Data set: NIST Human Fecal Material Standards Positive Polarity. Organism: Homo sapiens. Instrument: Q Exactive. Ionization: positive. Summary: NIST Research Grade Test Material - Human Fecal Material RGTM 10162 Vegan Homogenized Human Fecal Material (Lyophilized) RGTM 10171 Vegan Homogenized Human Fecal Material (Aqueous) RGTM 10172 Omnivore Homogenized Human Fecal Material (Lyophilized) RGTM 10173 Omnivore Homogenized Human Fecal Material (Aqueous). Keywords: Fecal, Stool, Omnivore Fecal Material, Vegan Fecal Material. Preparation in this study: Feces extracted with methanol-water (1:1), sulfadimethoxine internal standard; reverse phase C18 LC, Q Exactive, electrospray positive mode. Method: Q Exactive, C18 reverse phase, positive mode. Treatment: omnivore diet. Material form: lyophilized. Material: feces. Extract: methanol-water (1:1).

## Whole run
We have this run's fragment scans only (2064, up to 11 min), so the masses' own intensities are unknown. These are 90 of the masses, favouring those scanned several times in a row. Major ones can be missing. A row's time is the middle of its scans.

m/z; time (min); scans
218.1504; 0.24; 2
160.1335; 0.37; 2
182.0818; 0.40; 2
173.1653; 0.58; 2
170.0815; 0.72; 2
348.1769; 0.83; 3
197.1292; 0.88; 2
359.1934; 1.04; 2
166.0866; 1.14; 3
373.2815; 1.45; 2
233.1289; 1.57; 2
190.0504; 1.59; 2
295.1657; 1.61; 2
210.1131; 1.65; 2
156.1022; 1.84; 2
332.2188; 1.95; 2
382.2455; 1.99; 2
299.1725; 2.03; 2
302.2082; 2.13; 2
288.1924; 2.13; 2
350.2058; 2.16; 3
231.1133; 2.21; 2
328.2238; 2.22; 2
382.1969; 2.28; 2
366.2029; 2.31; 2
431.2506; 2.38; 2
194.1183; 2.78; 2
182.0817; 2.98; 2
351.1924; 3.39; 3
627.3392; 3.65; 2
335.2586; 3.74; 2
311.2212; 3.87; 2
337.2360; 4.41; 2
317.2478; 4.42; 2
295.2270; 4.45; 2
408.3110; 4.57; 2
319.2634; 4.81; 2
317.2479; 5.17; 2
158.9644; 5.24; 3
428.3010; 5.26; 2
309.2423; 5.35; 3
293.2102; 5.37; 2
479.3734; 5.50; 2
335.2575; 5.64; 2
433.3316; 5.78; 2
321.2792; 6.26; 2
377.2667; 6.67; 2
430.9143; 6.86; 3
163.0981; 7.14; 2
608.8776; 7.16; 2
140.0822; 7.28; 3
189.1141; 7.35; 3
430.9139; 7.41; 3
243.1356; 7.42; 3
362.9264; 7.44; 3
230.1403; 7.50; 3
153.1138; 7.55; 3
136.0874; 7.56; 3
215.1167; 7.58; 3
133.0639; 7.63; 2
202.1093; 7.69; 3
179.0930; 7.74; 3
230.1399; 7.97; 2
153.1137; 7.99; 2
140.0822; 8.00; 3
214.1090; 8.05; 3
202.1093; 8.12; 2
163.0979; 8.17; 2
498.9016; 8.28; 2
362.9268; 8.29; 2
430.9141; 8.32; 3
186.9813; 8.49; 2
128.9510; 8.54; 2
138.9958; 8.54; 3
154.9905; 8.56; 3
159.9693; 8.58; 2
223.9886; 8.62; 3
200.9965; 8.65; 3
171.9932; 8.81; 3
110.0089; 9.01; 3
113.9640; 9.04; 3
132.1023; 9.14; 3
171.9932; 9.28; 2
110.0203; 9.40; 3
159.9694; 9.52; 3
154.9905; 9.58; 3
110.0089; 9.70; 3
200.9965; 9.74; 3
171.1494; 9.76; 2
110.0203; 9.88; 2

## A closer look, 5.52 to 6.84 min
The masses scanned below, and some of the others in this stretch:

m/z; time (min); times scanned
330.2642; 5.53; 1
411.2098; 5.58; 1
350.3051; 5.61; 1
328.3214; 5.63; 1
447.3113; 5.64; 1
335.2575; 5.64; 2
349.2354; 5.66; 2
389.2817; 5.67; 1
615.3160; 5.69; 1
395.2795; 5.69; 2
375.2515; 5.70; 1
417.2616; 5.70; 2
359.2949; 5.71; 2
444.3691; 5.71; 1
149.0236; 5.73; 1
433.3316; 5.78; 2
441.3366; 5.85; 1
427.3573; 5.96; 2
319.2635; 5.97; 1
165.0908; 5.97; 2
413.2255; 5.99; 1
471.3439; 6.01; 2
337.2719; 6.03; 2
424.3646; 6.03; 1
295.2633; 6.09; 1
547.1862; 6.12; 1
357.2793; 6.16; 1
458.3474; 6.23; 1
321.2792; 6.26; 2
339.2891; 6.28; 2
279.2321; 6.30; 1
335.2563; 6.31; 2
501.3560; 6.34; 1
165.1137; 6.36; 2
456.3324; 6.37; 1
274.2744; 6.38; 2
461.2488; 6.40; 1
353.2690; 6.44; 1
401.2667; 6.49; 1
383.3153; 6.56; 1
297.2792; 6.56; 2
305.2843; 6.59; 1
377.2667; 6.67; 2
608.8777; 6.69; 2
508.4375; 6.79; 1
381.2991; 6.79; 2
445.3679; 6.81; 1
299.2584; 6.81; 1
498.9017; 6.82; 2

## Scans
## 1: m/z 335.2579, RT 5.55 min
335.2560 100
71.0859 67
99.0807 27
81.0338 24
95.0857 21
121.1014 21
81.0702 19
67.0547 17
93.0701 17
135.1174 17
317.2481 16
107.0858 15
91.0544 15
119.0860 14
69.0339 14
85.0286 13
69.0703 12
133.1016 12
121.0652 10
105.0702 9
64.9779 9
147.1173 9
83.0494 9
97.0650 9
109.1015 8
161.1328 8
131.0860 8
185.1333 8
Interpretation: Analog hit: 14-(hydroxymethyl)-5,9-dimethyltetracyclo[11.2.1.0,.0,]hexadecan-5-ol | CC1(O)CCCC2(C)C1CCC13CC(CO)C(CCC12)C3 | [M+H]+ | delta +42.0106 | +C2H2O. Ion C21H35O3+, neutral C21H34O3. Treat the relationship as a lead only.
Peak assignments: 67.0547: C5H7+; 69.0703: C5H9+; 71.0859: C5H11+; 81.0338: C5H5O+; 81.0702: C6H9+; 83.0494: C5H7O+; 91.0544: C7H7+; 93.0701: C7H9+; 95.0857: C7H11+; 97.0650: C6H9O+; 99.0807: C6H11O+; 105.0702: C8H9+; 107.0858: C8H11+; 109.1015: C8H13+; 119.0860: C9H11+; 121.0652: C8H9O+; 121.1014: C9H13+; 131.0860: C10H11+; 133.1016: C10H13+; 135.1174: C10H15+; 147.1173: C11H15+; 161.1328: C12H17+; 335.2560: C21H35O3+ (precursor)

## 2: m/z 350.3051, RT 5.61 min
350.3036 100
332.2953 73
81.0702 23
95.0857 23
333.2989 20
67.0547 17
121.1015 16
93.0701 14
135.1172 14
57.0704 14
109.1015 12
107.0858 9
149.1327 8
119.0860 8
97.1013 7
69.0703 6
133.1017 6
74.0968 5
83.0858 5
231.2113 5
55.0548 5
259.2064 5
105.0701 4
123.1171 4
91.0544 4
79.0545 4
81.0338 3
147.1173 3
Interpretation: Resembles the [M+H-H2O]+ spectrum of FA 16:1 (m/z 237.2213); the precursor differs by +C6H11NO. Ion formula C22H40NO2+. The link is tentative.
Peak assignments: 55.0548: C4H7+; 57.0704: C4H9+; 67.0547: C5H7+; 69.0703: C5H9+; 79.0545: C6H7+; 81.0702: C6H9+; 83.0858: C6H11+; 93.0701: C7H9+; 95.0857: C7H11+; 97.1013: C7H13+; 105.0701: C8H9+; 107.0858: C8H11+; 109.1015: C8H13+; 119.0860: C9H11+; 121.1015: C9H13+; 123.1171: C9H15+; 133.1017: C10H13+; 135.1172: C10H15+; 149.1327: C11H17+; 332.2953: C22H38NO+ loss of H2O; 350.3036: C22H40NO2+ (precursor)

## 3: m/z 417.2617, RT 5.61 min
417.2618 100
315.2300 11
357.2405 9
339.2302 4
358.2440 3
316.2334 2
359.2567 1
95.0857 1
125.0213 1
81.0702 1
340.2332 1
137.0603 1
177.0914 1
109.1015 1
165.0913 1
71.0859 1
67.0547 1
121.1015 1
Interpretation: C23H38NaO5+; most likely C23H38O5 as [M+Na]+. No structure assigned.
Peak assignments: 67.0547: C5H7+; 71.0859: C5H11+; 81.0702: C6H9+; 95.0857: C7H11+; 109.1015: C8H13+; 121.1015: C9H13+; 125.0213: C4H6NaO3+; 137.0603: C8H9O2+; 165.0913: C10H13O2+; 177.0914: C11H13O2+; 315.2300: C19H32NaO2+; 339.2302: C21H32NaO2+ loss of C2H6O3; 357.2405: C21H34NaO3+ loss of C2H4O2; 359.2567: C21H36NaO3+ loss of C2H2O2; 417.2618: C23H38NaO5+ (precursor)

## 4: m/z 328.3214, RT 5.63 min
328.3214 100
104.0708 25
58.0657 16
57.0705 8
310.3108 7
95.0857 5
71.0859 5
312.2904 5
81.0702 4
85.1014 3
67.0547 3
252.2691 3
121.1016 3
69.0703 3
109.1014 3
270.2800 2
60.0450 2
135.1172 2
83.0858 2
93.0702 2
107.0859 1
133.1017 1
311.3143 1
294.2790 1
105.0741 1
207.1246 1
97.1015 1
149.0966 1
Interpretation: The ion is C20H42NO2+.
Peak assignments: 57.0705: C4H9+; 58.0657: C3H8N+; 60.0450: C2H6NO+; 67.0547: C5H7+; 69.0703: C5H9+; 71.0859: C5H11+; 81.0702: C6H9+; 83.0858: C6H11+; 85.1014: C6H13+; 93.0702: C7H9+; 95.0857: C7H11+; 97.1015: C7H13+; 104.0708: C4H10NO2+; 107.0859: C8H11+; 109.1014: C8H13+; 121.1016: C9H13+; 133.1017: C10H13+; 135.1172: C10H15+; 252.2691: C17H34N+ loss of C3H8O2; 270.2800: C17H36NO+ loss of C3H6O; 294.2790: C19H36NO+; 310.3108: C20H40NO+ loss of H2O; 312.2904: C19H38NO2+ loss of CH4; 328.3214: C20H42NO2+ (precursor)

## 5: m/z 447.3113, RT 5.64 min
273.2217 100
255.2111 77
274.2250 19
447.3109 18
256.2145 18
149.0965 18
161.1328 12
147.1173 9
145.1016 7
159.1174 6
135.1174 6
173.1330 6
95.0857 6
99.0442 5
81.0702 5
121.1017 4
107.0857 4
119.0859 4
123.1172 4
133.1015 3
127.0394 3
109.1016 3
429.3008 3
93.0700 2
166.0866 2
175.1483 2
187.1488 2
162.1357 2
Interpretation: The ion is C27H43O5+. Class: Steroids and steroid derivatives.
Peak assignments: 81.0702: C6H9+; 95.0857: C7H11+; 99.0442: C5H7O2+; 107.0857: C8H11+; 121.1017: C9H13+; 135.1174: C10H15+; 145.1016: C11H13+; 147.1173: C11H15+; 149.0965: C10H13O+; 159.1174: C12H15+; 161.1328: C12H17+; 173.1330: C13H17+; 255.2111: C19H27+; 273.2217: C19H29O+; 447.3109: C27H43O5+ (precursor)

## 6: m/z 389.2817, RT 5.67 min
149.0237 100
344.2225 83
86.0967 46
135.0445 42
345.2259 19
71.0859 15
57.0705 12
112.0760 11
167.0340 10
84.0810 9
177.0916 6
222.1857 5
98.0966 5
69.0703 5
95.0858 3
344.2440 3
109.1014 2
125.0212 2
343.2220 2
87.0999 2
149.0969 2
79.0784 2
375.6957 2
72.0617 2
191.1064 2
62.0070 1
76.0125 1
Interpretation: C23H37N2O3+; most likely C23H33NO3 as [M+NH4]+. No structure assigned. Class: Benzodioxoles.
Chance of each structure for C23H33NO3 [M+NH4]+: 11-(1,3-benzodioxol-5-yl)-1-piperidin-1-ylundec-10-en-1-one, O=C(CCCCCCCCC=Cc1ccc2c(c1)OCO2)N1CCCCC1 (in silico), p=21%; not listed, p=79%
Peak assignments: 57.0705: C4H9+; 69.0703: C5H9+; 71.0859: C5H11+; 84.0810: C5H10N+; 86.0967: C5H12N+; 98.0966: C6H12N+; 112.0760: C6H10NO+; 135.0445: C8H7O2+; 149.0237: C8H5O3+; 177.0916: C11H13O2+; 222.1857: C14H24NO+; 344.2225: C21H30NO3+ loss of C2H7N

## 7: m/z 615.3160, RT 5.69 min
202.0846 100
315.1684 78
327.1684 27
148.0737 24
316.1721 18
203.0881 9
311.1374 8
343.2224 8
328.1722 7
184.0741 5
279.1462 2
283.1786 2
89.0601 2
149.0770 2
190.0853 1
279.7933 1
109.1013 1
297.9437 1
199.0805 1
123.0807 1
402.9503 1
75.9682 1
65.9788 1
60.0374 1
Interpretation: C33H44N4NaO6+; most likely C33H44N4O6 as [M+Na]+. No structure assigned. Class: Tetrapyrroles and derivatives.
Chance of each structure for C33H44N4O6 [M+Na]+: C=CC1=C(C)C(Cc2[nH]c(CC3=C(CCC(=O)O)C(C)C(=CC4NC(=O)C(C)C4CC)N3)c(CCC(=O)O)c2C)NC1=O, p=14%; not listed, p=86%
Peak assignments: 148.0737: C7H11NNaO+; 202.0846: C10H13NNaO2+; 311.1374: C16H20N2NaO3+; 315.1684: C16H24N2NaO3+; 327.1684: C17H24N2NaO3+

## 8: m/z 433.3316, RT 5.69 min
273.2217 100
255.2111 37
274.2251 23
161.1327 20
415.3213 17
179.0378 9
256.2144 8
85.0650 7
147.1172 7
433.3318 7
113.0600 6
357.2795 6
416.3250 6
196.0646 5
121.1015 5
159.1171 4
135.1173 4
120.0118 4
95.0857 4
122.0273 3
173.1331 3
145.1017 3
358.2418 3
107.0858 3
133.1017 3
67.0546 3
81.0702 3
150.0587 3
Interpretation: C27H45O4+; most likely C27H44O4 as [M+H]+. No structure assigned.
Peak assignments: 85.0650: C5H9O+; 113.0600: C6H9O2+; 121.1015: C9H13+; 147.1172: C11H15+; 159.1171: C12H15+; 161.1327: C12H17+; 255.2111: C19H27+; 273.2217: C19H29O+; 357.2795: C24H37O2+ loss of C3H8O2; 415.3213: C27H43O3+ loss of H2O; 433.3318: C27H45O4+ (precursor)

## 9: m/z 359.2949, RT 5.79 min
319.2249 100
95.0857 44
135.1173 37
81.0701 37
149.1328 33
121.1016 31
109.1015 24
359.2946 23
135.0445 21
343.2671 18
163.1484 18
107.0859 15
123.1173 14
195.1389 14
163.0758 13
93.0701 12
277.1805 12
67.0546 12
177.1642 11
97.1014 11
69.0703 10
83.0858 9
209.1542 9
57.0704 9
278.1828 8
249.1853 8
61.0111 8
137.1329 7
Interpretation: The ion is C24H39O2+. Class: Steroids and steroid derivatives.
Chance of each structure: Lithocholic acid, CC(CCC(=O)O)C1CCC2C3CCC4CC(O)CCC4(C)C3CCC12C as [M+H-H2O]+, p=11%; CC(CCC(=O)O)C1CCC2C3CCC4CCCC(O)C4(C)C3CCC12C as [M+H-H2O]+, p=10%; CC(CCC(=O)O)C1CCC2C3CCC4(O)CCCCC4(C)C3CCC12C as [M+H-H2O]+, p=7%; CC(CCC(=O)O)C1CCC2C3CCC4CC(O)CCC4C3CCCC12C as [M+H-H2O]+, p=7%; 5beta-Chol-2-en-24-oic Acid, CC(CCC(=O)O)C1CCC2C3CCC4CC=CCC4(C)C3CCC12C as [M+H]+, p=7%; not listed, p=58%
Peak assignments: 57.0704: C4H9+; 67.0546: C5H7+; 69.0703: C5H9+; 81.0701: C6H9+; 83.0858: C6H11+; 93.0701: C7H9+; 95.0857: C7H11+; 97.1014: C7H13+; 107.0859: C8H11+; 109.1015: C8H13+; 121.1016: C9H13+; 123.1173: C9H15+; 135.0445: C8H7O2+; 135.1173: C10H15+; 137.1329: C10H17+; 149.1328: C11H17+; 163.0758: C10H11O2+; 163.1484: C12H19+; 177.1642: C13H21+; 195.1389: C12H19O2+; 209.1542: C13H21O2+; 249.1853: C16H25O2+; 359.2946: C24H39O2+ (precursor)

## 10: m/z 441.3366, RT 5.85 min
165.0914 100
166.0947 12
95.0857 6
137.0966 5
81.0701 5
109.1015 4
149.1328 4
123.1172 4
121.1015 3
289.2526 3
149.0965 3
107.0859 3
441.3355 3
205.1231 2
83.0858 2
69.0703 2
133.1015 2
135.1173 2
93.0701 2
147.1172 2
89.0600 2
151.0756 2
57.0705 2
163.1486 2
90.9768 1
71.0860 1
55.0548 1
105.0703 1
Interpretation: Tentative composition C29H45O3+. Class: Prenol lipids. This scan alone may not settle the call.
Chance of each structure for C29H44O3 [M+H]+: 13'-hydroxy-alpha-tocotrienol, CC(=CCCC(C)=CCCC(C)=CCCC1(C)CCc2c(C)c(O)c(C)c(C)c2O1)CO, p=8%; CC(C)=CCC(=O)C(C)CCCC(C)=CCCC1(C)CCc2c(C)c(O)c(C)c(C)c2O1 (in silico), p=3%; CC(=CCCC(C)=CCCC(C)CCc1c(C)c(O)c(C)c(C)c1O)CCC=C1COC1, p=3%; not listed, p=86%
Peak assignments: 81.0701: C6H9+; 95.0857: C7H11+; 109.1015: C8H13+; 137.0966: C9H13O+; 165.0914: C10H13O2+; 441.3355: C29H45O3+ (precursor)

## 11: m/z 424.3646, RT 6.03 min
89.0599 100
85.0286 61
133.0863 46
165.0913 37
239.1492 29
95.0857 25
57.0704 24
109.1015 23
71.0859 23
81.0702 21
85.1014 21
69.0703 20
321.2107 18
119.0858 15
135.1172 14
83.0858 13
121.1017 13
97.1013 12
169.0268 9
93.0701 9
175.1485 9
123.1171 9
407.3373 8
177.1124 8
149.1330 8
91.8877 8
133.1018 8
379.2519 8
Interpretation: Tentatively Laureth-5, CCCCCCCCCCCCOCCOCCOCCOCCOCCO or a related isomer (C22H46O6, [M+NH4]+). This scan alone may not settle the call.
Chance of each structure for C22H46O6 [M+NH4]+: Laureth-5, CCCCCCCCCCCCOCCOCCOCCOCCOCCO, p=35%; CCCCCCCCCCC(C)OCCOCCOCCOCCOCCO, p=12%; CCCCCCCCCC(CC)OCCOCCOCCOCCOCCO, p=7%; CCCCCCCC(CCCC)OCCOCCOCCOCCOCCO, p=3%; not listed, p=43%
Peak assignments: 57.0704: C4H9+; 69.0703: C5H9+; 71.0859: C5H11+; 81.0702: C6H9+; 83.0858: C6H11+; 85.0286: C4H5O2+; 85.1014: C6H13+; 93.0701: C7H9+; 95.0857: C7H11+; 97.1013: C7H13+; 109.1015: C8H13+; 119.0858: C9H11+; 121.1017: C9H13+; 123.1171: C9H15+; 133.1018: C10H13+; 135.1172: C10H15+; 149.1330: C11H17+; 165.0913: C10H13O2+; 175.1485: C13H19+; 239.1492: C10H23O6+; 407.3373: C22H47O6+ loss of NH3

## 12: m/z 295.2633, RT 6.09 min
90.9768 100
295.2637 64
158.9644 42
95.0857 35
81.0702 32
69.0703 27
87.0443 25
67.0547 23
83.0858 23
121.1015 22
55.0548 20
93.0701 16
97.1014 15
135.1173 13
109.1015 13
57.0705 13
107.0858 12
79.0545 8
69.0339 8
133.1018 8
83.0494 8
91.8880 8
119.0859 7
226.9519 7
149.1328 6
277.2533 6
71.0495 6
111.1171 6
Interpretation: The ion is C19H35O2+. Class: Fatty Acyls.
Peak assignments: 55.0548: C4H7+; 57.0705: C4H9+; 67.0547: C5H7+; 69.0339: C4H5O+; 69.0703: C5H9+; 71.0495: C4H7O+; 79.0545: C6H7+; 81.0702: C6H9+; 83.0494: C5H7O+; 83.0858: C6H11+; 87.0443: C4H7O2+; 93.0701: C7H9+; 95.0857: C7H11+; 97.1014: C7H13+; 107.0858: C8H11+; 109.1015: C8H13+; 111.1171: C8H15+; 119.0859: C9H11+; 121.1015: C9H13+; 133.1018: C10H13+; 135.1173: C10H15+; 149.1328: C11H17+; 277.2533: C19H33O+ loss of H2O; 295.2637: C19H35O2+ (precursor)

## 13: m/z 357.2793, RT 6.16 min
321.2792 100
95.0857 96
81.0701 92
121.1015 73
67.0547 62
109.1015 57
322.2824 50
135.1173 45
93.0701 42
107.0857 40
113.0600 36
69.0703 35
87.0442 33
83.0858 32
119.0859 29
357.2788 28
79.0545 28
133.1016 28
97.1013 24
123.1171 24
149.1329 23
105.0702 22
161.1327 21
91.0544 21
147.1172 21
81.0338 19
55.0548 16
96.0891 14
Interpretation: The ion is C24H37O2+.
Peak assignments: 55.0548: C4H7+; 67.0547: C5H7+; 69.0703: C5H9+; 79.0545: C6H7+; 81.0338: C5H5O+; 81.0701: C6H9+; 83.0858: C6H11+; 87.0442: C4H7O2+; 91.0544: C7H7+; 93.0701: C7H9+; 95.0857: C7H11+; 97.1013: C7H13+; 105.0702: C8H9+; 107.0857: C8H11+; 109.1015: C8H13+; 113.0600: C6H9O2+; 119.0859: C9H11+; 121.1015: C9H13+; 123.1171: C9H15+; 133.1016: C10H13+; 135.1173: C10H15+; 147.1172: C11H15+; 149.1329: C11H17+; 161.1327: C12H17+; 357.2788: C24H37O2+ (precursor)

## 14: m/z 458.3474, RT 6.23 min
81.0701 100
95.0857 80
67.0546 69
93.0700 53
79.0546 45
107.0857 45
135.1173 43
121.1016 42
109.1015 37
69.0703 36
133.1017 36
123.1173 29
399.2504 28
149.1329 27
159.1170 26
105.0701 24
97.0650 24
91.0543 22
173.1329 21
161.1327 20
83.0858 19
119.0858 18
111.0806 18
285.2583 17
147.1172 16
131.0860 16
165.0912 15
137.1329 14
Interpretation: C25H48NO6+; most likely C25H44O6 as [M+NH4]+. No structure assigned.
Peak assignments: 67.0546: C5H7+; 69.0703: C5H9+; 79.0546: C6H7+; 81.0701: C6H9+; 83.0858: C6H11+; 91.0543: C7H7+; 93.0700: C7H9+; 95.0857: C7H11+; 97.0650: C6H9O+; 105.0701: C8H9+; 107.0857: C8H11+; 109.1015: C8H13+; 111.0806: C7H11O+; 119.0858: C9H11+; 121.1016: C9H13+; 123.1173: C9H15+; 131.0860: C10H11+; 133.1017: C10H13+; 135.1173: C10H15+; 137.1329: C10H17+; 147.1172: C11H15+; 149.1329: C11H17+; 159.1170: C12H15+; 161.1327: C12H17+; 165.0912: C10H13O2+; 173.1329: C13H17+

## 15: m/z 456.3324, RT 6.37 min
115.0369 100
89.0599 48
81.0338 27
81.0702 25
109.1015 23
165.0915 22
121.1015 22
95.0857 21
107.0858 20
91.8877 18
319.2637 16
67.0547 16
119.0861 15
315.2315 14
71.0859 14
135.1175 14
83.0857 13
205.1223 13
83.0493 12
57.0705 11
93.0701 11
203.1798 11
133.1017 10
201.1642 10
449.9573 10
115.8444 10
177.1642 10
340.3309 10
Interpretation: Tentative composition C25H46NO6+.
Peak assignments: 57.0705: C4H9+; 67.0547: C5H7+; 71.0859: C5H11+; 81.0338: C5H5O+; 81.0702: C6H9+; 83.0493: C5H7O+; 83.0857: C6H11+; 93.0701: C7H9+; 95.0857: C7H11+; 107.0858: C8H11+; 109.1015: C8H13+; 119.0861: C9H11+; 121.1015: C9H13+; 133.1017: C10H13+; 135.1175: C10H15+; 165.0915: C10H13O2+; 177.1642: C13H21+; 201.1642: C15H21+; 203.1798: C15H23+; 205.1223: C13H17O2+; 319.2637: C21H35O2+

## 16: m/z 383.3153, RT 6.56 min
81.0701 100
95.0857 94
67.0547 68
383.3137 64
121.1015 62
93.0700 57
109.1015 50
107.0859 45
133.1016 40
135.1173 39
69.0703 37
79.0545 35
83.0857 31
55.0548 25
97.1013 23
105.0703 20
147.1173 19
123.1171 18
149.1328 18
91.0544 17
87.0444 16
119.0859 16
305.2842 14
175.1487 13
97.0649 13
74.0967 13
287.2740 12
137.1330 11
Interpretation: Low-mass fragments fit 149.1328 C11H17+, 147.1173 C11H15+, 137.1330 C10H17+, 135.1173 C10H15+, 133.1016 C10H13+, 123.1171 C9H15+, 121.1015 C9H13+, 119.0859 C9H11+, 109.1015 C8H13+, 107.0859 C8H11+, 105.0703 C8H9+, 97.1013 C7H13+, 97.0649 C6H9O+, 95.0857 C7H11+, 93.0700 C7H9+, 91.0544 C7H7+, 87.0444 C4H7O2+, 83.0857 C6H11+, 81.0701 C6H9+, 79.0545 C6H7+, 74.0967 C4H12N+, 69.0703 C5H9+, 67.0547 C5H7+, 55.0548 C4H7+. Possible markers: 91.0544 (benzyl or tropylium).

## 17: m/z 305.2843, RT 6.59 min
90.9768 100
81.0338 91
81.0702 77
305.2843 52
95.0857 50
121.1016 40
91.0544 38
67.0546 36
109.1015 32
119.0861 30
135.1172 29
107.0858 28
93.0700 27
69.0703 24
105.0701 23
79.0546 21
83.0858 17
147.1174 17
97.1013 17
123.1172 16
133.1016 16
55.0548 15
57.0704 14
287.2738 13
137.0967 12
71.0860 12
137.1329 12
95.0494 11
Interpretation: The ion is C21H37O+.
Peak assignments: 55.0548: C4H7+; 57.0704: C4H9+; 67.0546: C5H7+; 69.0703: C5H9+; 71.0860: C5H11+; 79.0546: C6H7+; 81.0338: C5H5O+; 81.0702: C6H9+; 83.0858: C6H11+; 91.0544: C7H7+; 93.0700: C7H9+; 95.0494: C6H7O+; 95.0857: C7H11+; 97.1013: C7H13+; 105.0701: C8H9+; 107.0858: C8H11+; 109.1015: C8H13+; 119.0861: C9H11+; 121.1016: C9H13+; 123.1172: C9H15+; 133.1016: C10H13+; 135.1172: C10H15+; 137.0967: C9H13O+; 137.1329: C10H17+; 147.1174: C11H15+; 287.2738: C21H35+ loss of H2O; 305.2843: C21H37O+ (precursor)

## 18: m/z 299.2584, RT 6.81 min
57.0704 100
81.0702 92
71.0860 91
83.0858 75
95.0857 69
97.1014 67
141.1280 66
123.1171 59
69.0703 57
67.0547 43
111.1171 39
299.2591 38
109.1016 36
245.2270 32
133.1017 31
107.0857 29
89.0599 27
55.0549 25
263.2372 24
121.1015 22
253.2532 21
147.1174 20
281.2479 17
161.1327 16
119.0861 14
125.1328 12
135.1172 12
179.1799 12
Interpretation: C18H35O3+; most likely C18H34O3 as [M+H]+. No structure assigned. Class: Fatty Acyls.
Peak assignments: 55.0549: C4H7+; 57.0704: C4H9+; 67.0547: C5H7+; 69.0703: C5H9+; 71.0860: C5H11+; 81.0702: C6H9+; 83.0858: C6H11+; 95.0857: C7H11+; 97.1014: C7H13+; 107.0857: C8H11+; 109.1016: C8H13+; 111.1171: C8H15+; 119.0861: C9H11+; 121.1015: C9H13+; 123.1171: C9H15+; 125.1328: C9H17+; 133.1017: C10H13+; 135.1172: C10H15+; 141.1280: C9H17O+; 147.1174: C11H15+; 161.1327: C12H17+; 179.1799: C13H23+; 245.2270: C18H29+ loss of 3 H2O; 253.2532: C17H33O+ loss of CH2O2; 263.2372: C18H31O+ loss of 2 H2O; 281.2479: C18H33O2+ loss of H2O; 299.2591: C18H35O3+ (precursor)

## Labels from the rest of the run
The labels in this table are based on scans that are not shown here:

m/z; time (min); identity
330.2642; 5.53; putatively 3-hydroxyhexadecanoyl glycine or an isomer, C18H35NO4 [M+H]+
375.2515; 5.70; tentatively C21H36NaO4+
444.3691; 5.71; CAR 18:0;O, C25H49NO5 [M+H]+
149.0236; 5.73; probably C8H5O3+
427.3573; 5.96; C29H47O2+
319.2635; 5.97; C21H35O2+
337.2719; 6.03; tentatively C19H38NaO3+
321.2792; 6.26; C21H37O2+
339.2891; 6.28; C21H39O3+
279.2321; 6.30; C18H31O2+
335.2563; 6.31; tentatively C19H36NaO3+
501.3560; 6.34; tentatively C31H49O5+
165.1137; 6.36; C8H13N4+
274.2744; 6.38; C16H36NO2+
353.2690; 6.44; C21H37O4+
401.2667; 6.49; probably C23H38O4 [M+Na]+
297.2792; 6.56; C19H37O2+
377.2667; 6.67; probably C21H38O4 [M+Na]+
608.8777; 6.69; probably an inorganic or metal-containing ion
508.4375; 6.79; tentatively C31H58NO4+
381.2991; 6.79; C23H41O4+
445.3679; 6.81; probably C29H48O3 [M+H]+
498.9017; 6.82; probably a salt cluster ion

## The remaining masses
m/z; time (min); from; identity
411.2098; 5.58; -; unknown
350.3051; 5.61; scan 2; C22H40NO2+
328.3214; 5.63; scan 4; C20H42NO2+
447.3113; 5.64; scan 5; C27H43O5+
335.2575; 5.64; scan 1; probably C21H34O3 [M+H]+
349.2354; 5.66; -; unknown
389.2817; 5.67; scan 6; probably C23H33NO3 [M+NH4]+
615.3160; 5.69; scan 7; probably C33H44N4O6 [M+Na]+
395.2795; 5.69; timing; probably [M+H]+ of the molecule that gives 417.2616 (C23H38O5)
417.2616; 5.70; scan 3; probably C23H38O5 [M+Na]+
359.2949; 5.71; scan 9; C24H39O2+
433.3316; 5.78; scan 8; probably C27H44O4 [M+H]+
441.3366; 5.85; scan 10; tentatively C29H45O3+
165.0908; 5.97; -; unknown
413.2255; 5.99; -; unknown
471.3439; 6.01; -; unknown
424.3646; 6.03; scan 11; tentatively Laureth-5 or an isomer, C22H46O6 [M+NH4]+, usually a lab contaminant
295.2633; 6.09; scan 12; C19H35O2+
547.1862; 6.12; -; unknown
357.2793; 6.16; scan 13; C24H37O2+
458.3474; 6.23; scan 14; probably C25H44O6 [M+NH4]+
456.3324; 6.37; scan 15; tentatively C25H46NO6+
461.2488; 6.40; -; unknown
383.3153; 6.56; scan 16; unknown
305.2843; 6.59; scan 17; C21H37O+
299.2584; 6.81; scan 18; probably C18H34O3 [M+H]+

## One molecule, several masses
- At 5.70 min, 2 masses probably come from one molecule, C23H38O5: 417.2616 [M+Na]+ and 395.2795 [M+H]+.